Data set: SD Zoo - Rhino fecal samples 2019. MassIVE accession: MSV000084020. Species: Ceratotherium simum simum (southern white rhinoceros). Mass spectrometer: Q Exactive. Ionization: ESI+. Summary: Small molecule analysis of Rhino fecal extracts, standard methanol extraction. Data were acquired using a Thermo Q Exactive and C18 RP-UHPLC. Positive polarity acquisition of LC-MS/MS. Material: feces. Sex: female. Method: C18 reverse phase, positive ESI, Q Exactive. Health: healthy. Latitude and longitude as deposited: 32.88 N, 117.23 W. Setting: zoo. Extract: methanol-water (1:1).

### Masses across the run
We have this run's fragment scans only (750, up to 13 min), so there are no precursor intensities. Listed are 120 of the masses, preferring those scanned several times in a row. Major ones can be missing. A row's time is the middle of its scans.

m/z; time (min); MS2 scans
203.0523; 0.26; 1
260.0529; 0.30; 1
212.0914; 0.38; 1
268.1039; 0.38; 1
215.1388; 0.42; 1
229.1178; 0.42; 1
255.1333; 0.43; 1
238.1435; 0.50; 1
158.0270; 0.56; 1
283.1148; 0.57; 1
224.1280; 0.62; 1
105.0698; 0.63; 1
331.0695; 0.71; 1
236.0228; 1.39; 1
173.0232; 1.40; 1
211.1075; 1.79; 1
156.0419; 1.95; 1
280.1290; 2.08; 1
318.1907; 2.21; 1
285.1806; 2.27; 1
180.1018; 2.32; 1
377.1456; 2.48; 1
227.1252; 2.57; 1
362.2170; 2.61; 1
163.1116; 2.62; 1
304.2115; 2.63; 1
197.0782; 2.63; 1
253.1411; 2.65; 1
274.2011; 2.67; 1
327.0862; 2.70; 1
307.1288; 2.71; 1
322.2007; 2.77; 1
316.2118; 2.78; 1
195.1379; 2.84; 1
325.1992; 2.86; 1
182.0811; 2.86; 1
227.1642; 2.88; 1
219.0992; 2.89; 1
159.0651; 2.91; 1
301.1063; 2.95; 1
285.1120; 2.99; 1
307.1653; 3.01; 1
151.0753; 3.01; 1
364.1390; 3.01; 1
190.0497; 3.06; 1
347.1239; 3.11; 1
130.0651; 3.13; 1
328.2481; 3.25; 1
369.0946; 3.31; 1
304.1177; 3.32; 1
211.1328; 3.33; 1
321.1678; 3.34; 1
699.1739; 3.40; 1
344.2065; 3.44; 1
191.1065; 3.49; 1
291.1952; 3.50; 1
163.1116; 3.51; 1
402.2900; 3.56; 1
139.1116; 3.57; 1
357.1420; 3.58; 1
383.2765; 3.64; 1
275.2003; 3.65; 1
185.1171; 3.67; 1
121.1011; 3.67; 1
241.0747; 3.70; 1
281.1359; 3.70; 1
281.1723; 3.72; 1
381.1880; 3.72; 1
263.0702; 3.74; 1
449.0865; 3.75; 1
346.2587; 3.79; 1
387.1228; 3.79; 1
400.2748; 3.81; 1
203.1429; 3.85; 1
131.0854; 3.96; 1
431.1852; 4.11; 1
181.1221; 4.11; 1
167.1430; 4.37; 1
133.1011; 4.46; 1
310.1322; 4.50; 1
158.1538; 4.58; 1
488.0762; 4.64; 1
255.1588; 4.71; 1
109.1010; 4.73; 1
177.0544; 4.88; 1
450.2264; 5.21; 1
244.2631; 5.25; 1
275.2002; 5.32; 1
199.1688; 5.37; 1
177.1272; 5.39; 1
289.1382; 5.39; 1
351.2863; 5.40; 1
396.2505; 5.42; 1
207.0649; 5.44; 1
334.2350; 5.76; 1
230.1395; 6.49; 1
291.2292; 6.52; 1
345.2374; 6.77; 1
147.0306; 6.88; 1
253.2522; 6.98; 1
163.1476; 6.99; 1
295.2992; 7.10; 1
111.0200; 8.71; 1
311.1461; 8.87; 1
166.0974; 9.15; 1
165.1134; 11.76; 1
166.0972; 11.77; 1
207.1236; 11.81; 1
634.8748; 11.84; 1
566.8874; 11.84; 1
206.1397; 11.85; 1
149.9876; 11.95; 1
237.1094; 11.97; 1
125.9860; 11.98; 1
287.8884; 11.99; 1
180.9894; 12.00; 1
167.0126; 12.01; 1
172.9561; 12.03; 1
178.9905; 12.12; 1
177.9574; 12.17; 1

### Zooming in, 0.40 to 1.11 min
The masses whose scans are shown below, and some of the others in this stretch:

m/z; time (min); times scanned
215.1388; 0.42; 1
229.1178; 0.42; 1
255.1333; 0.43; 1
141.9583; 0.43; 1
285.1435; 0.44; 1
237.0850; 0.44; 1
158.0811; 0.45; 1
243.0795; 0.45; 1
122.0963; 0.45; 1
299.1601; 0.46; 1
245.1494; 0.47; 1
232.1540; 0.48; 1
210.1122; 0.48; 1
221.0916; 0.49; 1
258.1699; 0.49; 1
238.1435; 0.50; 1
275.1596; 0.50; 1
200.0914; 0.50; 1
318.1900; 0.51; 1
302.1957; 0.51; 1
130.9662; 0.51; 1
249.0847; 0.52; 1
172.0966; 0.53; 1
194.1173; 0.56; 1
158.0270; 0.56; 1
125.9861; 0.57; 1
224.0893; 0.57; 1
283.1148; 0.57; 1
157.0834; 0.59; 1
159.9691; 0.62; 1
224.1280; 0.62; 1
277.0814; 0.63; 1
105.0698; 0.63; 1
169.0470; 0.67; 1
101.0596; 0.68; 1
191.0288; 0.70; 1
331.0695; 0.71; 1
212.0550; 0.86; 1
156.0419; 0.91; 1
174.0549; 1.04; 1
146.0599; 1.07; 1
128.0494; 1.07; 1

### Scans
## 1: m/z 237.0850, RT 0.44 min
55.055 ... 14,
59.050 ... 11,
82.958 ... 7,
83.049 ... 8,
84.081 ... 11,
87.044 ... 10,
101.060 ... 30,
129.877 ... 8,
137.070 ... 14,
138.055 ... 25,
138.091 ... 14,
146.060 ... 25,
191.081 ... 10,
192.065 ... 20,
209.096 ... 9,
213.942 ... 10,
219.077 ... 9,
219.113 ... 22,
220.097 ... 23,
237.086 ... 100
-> Losses from the precursor: CH2O2 to 191.081. Low-mass fragments fit 138.091 C8H12NO+, 138.055 C7H8NO2+, 101.060 C5H9O2+, 87.044 C4H7O2+, 84.081 C5H10N+, 83.049 C5H7O+, 59.050 C3H7O+.

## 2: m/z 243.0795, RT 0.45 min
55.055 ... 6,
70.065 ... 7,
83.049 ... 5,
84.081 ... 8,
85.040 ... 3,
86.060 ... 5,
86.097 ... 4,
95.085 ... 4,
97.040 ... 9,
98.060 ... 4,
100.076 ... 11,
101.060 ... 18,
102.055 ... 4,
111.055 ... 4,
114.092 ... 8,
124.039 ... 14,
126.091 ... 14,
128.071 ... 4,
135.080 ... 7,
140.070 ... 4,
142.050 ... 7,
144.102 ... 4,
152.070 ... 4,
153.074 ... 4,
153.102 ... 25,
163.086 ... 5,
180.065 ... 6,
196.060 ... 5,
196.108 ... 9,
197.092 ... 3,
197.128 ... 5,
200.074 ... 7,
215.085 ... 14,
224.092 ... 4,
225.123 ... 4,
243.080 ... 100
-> Ion C10H15N2O3S+, likely [M+H]+ of C10H14N2O3S; structure open. A better scan would help confirm this.
Possible structures for C10H14N2O3S [M+H]+ (probability): alpha-Dehydrobiotin, O=C(O)C=CCCC1SCC2NC(=O)NC21: 18% | not listed: 82%
Peak assignments: 243.080 C10H15N2O3S+ precursor | 215.085 C9H15N2O2S+ | 200.074 C9H14NO2S+ | 197.092 C9H13N2O3+ | 180.065 C9H10NO3+ | 163.086 C9H11N2O+ | 153.102 C8H13N2O+ | 153.074 C9H13S+ | 152.070 C8H10NO2+ | 144.102 C7H14NO2+ | 142.050 C6H8NO3+ | 140.070 C7H10NO2+ | 135.080 C9H11O+ | 128.071 C6H10NO2+ | 126.091 C7H12NO+ | 124.039 C6H6NO2+ | 114.092 C6H12NO+ | 111.055 C5H7N2O+ | 102.055 C4H8NO2+ | 101.060 C5H9O2+ | 100.076 C5H10NO+ | 98.060 C5H8NO+ | 97.040 C4H5N2O+ | 95.085 C7H11+ | 86.097 C5H12N+ | 86.060 C4H8NO+ | 85.040 C3H5N2O+ | 84.081 C5H10N+ | 83.049 C5H7O+ | 70.065 C4H8N+ | 55.055 C4H7+

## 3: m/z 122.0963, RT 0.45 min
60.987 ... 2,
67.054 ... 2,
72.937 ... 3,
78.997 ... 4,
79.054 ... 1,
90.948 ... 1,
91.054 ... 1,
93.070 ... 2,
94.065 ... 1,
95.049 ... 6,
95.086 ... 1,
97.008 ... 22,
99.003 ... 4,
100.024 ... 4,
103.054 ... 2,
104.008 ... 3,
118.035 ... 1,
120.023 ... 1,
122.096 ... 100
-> Best ion formula, uncertain: C8H12N+. A better scan would help confirm this.

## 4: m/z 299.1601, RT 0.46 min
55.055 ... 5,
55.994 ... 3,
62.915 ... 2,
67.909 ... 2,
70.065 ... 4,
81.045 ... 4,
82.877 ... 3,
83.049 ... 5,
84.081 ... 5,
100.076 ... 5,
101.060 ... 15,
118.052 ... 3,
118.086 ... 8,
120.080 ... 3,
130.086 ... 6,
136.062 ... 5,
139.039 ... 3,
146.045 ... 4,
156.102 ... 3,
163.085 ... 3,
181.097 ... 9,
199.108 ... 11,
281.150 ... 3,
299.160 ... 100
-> Best ion formula, uncertain: C14H23N2O5+. A better scan would help confirm this.
Peak assignments: 299.160 C14H23N2O5+ precursor | 281.150 C14H21N2O4+ | 199.108 C9H15N2O3+ | 181.097 C9H13N2O2+ | 156.102 C8H14NO2+ | 146.045 C5H8NO4+ | 139.039 C7H7O3+ | 130.086 C6H12NO2+ | 120.080 C8H10N+ | 118.086 C5H12NO2+ | 118.052 C7H6N2+• | 101.060 C5H9O2+ | 100.076 C5H10NO+ | 84.081 C5H10N+ | 83.049 C5H7O+ | 81.045 C4H5N2+ | 70.065 C4H8N+ | 55.055 C4H7+

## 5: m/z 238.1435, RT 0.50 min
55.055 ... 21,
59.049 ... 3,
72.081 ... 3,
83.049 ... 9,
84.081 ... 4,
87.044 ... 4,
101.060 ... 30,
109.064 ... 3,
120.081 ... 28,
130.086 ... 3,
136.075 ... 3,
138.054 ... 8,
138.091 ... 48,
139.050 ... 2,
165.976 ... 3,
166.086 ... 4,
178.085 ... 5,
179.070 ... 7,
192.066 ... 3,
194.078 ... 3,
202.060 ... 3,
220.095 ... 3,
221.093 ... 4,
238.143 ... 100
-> Ion C13H20NO3+, likely [M+H]+ of C13H19NO3; structure open.
Possible structures for C13H19NO3 [M+H]+ (probability): 7-Angelylretronecine, CC=C(C)C(=O)OC1CCN2CC=C(CO)C12: 38% | CC=C(C)C(=O)OCC1=CCN2CCC(O)C12: 7% | CC=C(C)C(=O)OCC1=CCN2CC(O)CC12: 6% | CC=C(C)C(=O)OC1CC2C(CO)=CCN2C1: 5% | not listed: 44%
Peak assignments: 238.143 C13H20NO3+ precursor | 179.070 C10H11O3+ | 178.085 C10H12NO2+ | 166.086 C9H12NO2+ | 138.091 C8H12NO+ | 138.054 C7H8NO2+ | 136.075 C8H10NO+ | 130.086 C6H12NO2+ | 120.081 C8H10N+ | 109.064 C7H9O+ | 101.060 C5H9O2+ | 87.044 C4H7O2+ | 84.081 C5H10N+ | 83.049 C5H7O+ | 72.081 C4H10N+ | 59.049 C3H7O+ | 55.055 C4H7+

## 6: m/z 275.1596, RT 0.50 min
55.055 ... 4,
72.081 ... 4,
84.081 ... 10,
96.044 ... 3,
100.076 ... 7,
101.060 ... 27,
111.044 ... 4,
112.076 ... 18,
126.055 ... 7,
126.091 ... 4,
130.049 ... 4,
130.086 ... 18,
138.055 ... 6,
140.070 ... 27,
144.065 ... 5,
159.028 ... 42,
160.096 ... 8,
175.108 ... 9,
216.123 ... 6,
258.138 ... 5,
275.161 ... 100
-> Best ion formula, uncertain: C12H23N2O5+. Another ion of the same compound would help confirm this.
Peak assignments: 275.161 C12H23N2O5+ precursor | 216.123 C10H18NO4+ | 175.108 C7H15N2O3+ | 160.096 C7H14NO3+ | 144.065 C6H10NO3+ | 140.070 C7H10NO2+ | 138.055 C7H8NO2+ | 130.086 C6H12NO2+ | 130.049 C5H8NO3+ | 126.091 C7H12NO+ | 126.055 C6H8NO2+ | 112.076 C6H10NO+ | 111.044 C6H7O2+ | 101.060 C5H9O2+ | 100.076 C5H10NO+ | 96.044 C5H6NO+ | 84.081 C5H10N+ | 72.081 C4H10N+ | 55.055 C4H7+

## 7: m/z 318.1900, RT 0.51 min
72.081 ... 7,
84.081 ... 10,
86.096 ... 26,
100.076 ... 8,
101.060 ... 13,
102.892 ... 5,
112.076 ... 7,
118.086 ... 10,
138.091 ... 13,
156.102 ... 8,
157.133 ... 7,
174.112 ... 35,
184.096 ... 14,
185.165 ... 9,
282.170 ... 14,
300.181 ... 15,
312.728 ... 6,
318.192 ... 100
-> Best ion formula, uncertain: C15H28NO6+.
Peak assignments: 318.192 C15H28NO6+ precursor | 300.181 C15H26NO5+ | 282.170 C15H24NO4+ | 184.096 C9H14NO3+ | 174.112 C8H16NO3+ | 156.102 C8H14NO2+ | 138.091 C8H12NO+ | 118.086 C5H12NO2+ | 112.076 C6H10NO+ | 101.060 C5H9O2+ | 100.076 C5H10NO+ | 86.096 C5H12N+ | 84.081 C5H10N+ | 72.081 C4H10N+

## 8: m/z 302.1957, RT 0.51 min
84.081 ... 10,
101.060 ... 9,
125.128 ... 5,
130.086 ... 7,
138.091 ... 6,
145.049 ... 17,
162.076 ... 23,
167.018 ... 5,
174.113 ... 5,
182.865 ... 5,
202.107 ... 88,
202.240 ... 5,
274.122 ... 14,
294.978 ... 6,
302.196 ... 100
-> Ion C15H28NO5+, likely [M+H]+ of C15H27NO5; structure open.
Peak assignments: 302.196 C15H28NO5+ precursor | 202.107 C9H16NO4+ | 174.113 C8H16NO3+ | 162.076 C6H12NO4+ | 145.049 C6H9O4+ | 138.091 C8H12NO+ | 130.086 C6H12NO2+ | 101.060 C5H9O2+ | 84.081 C5H10N+

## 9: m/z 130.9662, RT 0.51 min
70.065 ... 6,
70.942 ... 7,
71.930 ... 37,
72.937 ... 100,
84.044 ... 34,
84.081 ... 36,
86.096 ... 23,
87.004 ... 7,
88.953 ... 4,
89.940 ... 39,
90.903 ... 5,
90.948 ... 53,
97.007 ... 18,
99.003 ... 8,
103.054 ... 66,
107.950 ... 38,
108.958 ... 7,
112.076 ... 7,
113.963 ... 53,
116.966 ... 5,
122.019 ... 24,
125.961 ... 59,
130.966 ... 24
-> Reads as inorganic or metal-containing ion.

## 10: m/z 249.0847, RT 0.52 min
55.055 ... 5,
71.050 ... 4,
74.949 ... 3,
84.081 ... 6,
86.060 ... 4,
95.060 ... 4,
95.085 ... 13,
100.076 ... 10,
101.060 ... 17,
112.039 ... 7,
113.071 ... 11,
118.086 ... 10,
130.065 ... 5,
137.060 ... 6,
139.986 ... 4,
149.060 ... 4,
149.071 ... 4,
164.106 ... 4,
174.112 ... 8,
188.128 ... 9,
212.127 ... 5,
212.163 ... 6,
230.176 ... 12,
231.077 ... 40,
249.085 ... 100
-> Ion C10H14N2NaO4+, likely [M+Na]+ of C10H14N2O4; structure open. Another ion of the same compound would help confirm this.
Peak assignments: 249.085 C10H14N2NaO4+ precursor | 149.071 C8H9N2O+ | 149.060 C9H9O2+ | 137.060 C8H9O2+ | 130.065 C9H8N+ | 118.086 C5H12NO2+ | 113.071 C5H9N2O+ | 112.039 C5H6NO2+ | 101.060 C5H9O2+ | 100.076 C5H10NO+ | 95.085 C7H11+ | 95.060 C5H7N2+ | 86.060 C4H8NO+ | 84.081 C5H10N+ | 71.050 C4H7O+ | 55.055 C4H7+

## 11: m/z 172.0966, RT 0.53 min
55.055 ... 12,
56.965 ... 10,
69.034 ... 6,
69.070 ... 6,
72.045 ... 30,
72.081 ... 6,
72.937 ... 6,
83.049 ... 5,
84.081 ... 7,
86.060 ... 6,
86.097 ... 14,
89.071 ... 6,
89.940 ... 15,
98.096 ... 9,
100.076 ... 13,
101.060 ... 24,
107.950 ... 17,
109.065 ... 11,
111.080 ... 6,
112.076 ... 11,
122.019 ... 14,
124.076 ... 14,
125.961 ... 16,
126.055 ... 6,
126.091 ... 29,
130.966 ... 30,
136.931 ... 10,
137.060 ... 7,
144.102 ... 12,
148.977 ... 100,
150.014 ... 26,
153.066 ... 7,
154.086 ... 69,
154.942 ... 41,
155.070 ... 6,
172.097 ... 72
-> Ion C8H14NO3+, likely [M+H]+ of C8H13NO3; structure open.

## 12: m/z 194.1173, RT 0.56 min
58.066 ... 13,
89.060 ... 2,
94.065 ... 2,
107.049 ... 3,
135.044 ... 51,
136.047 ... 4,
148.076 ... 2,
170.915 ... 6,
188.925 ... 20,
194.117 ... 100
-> Tentatively (4-carboxyphenyl)methyl-trimethylazanium, C[N+](C)(C)Cc1ccc(C(=O)O)cc1 (C11H16NO2, [M]+).
Possible structures for C11H16NO2 [M]+ (probability): (4-carboxyphenyl)methyl-trimethylazanium, C[N+](C)(C)Cc1ccc(C(=O)O)cc1: 66% | (3-carboxyphenyl)methyl-trimethylazanium, C[N+](C)(C)Cc1cccc(C(=O)O)c1: 3% | not listed: 31%
Peak assignments: 194.117 C11H16NO2+ precursor | 148.076 C9H10NO+ | 135.044 C8H7O2+ | 107.049 C7H7O+ | 94.065 C6H8N+ | 58.066 C3H8N+

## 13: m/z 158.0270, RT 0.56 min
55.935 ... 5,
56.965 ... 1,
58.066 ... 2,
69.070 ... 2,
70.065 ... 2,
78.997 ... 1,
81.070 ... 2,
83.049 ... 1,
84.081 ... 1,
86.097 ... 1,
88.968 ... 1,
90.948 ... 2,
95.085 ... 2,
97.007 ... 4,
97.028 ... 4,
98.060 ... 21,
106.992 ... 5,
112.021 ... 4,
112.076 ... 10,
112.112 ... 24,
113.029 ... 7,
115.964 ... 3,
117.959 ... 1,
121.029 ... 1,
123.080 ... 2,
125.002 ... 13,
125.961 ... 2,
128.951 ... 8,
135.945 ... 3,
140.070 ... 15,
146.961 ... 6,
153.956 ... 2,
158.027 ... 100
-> Best ion formula, uncertain: C6H8NO2S+. This spectrum alone may not be enough to confirm it.

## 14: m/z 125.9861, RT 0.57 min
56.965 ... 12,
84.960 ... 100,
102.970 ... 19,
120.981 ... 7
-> Likely calcium adduct ion: CaC3H4NO2+.

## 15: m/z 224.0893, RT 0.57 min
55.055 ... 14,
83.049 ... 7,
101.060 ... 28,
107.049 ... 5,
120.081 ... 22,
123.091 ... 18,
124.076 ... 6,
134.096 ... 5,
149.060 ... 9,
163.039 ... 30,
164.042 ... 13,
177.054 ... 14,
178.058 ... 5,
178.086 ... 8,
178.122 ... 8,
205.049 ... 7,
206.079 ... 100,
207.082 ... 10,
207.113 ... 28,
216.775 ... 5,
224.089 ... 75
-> Best ion formula, uncertain: C9H15NNaO4+. Another ion of the same compound would help confirm this.
Peak assignments: 224.089 C9H15NNaO4+ precursor | 206.079 C9H13NNaO3+ | 149.060 C9H9O2+ | 124.076 C7H10NO+ | 120.081 C8H10N+ | 107.049 C7H7O+ | 101.060 C5H9O2+ | 83.049 C5H7O+ | 55.055 C4H7+

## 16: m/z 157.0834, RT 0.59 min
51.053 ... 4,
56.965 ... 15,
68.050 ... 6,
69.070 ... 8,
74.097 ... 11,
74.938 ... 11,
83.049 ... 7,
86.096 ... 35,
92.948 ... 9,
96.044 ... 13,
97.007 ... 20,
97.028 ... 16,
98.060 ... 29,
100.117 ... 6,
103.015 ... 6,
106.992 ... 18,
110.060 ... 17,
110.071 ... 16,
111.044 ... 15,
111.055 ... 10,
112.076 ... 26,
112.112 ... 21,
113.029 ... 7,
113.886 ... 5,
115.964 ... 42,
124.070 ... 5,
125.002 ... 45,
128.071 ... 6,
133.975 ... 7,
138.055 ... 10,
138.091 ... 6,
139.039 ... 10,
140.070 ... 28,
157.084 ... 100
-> Low-mass fragments fit 128.071 C6H10NO2+, 112.076 C6H10NO+, 111.055 C5H7N2O+, 111.044 C6H7O2+, 110.071 C5H8N3+, 110.060 C6H8NO+, 98.060 C5H8NO+, 97.028 C5H5O2+, 96.044 C5H6NO+, 83.049 C5H7O+.

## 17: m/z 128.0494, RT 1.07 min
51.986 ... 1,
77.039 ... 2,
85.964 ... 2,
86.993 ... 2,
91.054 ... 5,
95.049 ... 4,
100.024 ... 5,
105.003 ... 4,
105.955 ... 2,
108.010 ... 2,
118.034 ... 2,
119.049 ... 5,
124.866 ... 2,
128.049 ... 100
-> Composition C9H6N+; not identified further. Another ion of the same compound would help confirm this.

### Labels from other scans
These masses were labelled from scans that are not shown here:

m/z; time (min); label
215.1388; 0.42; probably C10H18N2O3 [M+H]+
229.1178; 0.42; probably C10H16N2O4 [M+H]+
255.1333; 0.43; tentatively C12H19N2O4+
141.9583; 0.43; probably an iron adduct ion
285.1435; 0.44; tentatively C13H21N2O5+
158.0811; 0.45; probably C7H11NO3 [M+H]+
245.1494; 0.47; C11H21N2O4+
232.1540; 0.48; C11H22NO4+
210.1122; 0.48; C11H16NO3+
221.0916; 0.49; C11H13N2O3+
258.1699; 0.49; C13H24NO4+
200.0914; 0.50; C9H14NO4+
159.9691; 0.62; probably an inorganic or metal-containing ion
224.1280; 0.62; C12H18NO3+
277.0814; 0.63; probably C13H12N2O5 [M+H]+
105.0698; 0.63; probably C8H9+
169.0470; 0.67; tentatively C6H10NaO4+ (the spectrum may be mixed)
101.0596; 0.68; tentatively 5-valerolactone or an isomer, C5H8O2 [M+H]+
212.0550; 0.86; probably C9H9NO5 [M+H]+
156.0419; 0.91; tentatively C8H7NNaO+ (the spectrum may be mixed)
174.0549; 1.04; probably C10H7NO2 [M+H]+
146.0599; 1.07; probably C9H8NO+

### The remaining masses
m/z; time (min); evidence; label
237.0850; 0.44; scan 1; unknown
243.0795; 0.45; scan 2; probably C10H14N2O3S [M+H]+
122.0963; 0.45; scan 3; tentatively C8H12N+
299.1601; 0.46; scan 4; tentatively C14H23N2O5+
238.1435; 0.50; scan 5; probably C13H19NO3 [M+H]+
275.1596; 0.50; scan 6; tentatively C12H23N2O5+
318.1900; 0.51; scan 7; tentatively C15H28NO6+
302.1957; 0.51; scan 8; probably C15H27NO5 [M+H]+
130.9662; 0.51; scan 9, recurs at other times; probably an inorganic or metal-containing ion (perhaps background, or a peak's tail)
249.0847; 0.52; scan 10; probably C10H14N2O4 [M+Na]+
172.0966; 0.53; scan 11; probably C8H13NO3 [M+H]+
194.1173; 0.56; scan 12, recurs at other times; tentatively (4-carboxyphenyl)methyl-trimethylazanium, C11H16NO2 [M]+, usually a lab contaminant (perhaps background, or a peak's tail)
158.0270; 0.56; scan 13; tentatively C6H8NO2S+
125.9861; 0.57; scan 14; probably a calcium adduct ion
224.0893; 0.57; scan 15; tentatively C9H15NNaO4+
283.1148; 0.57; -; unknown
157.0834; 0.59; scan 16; unknown
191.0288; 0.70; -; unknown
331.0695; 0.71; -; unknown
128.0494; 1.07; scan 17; probably C9H6N+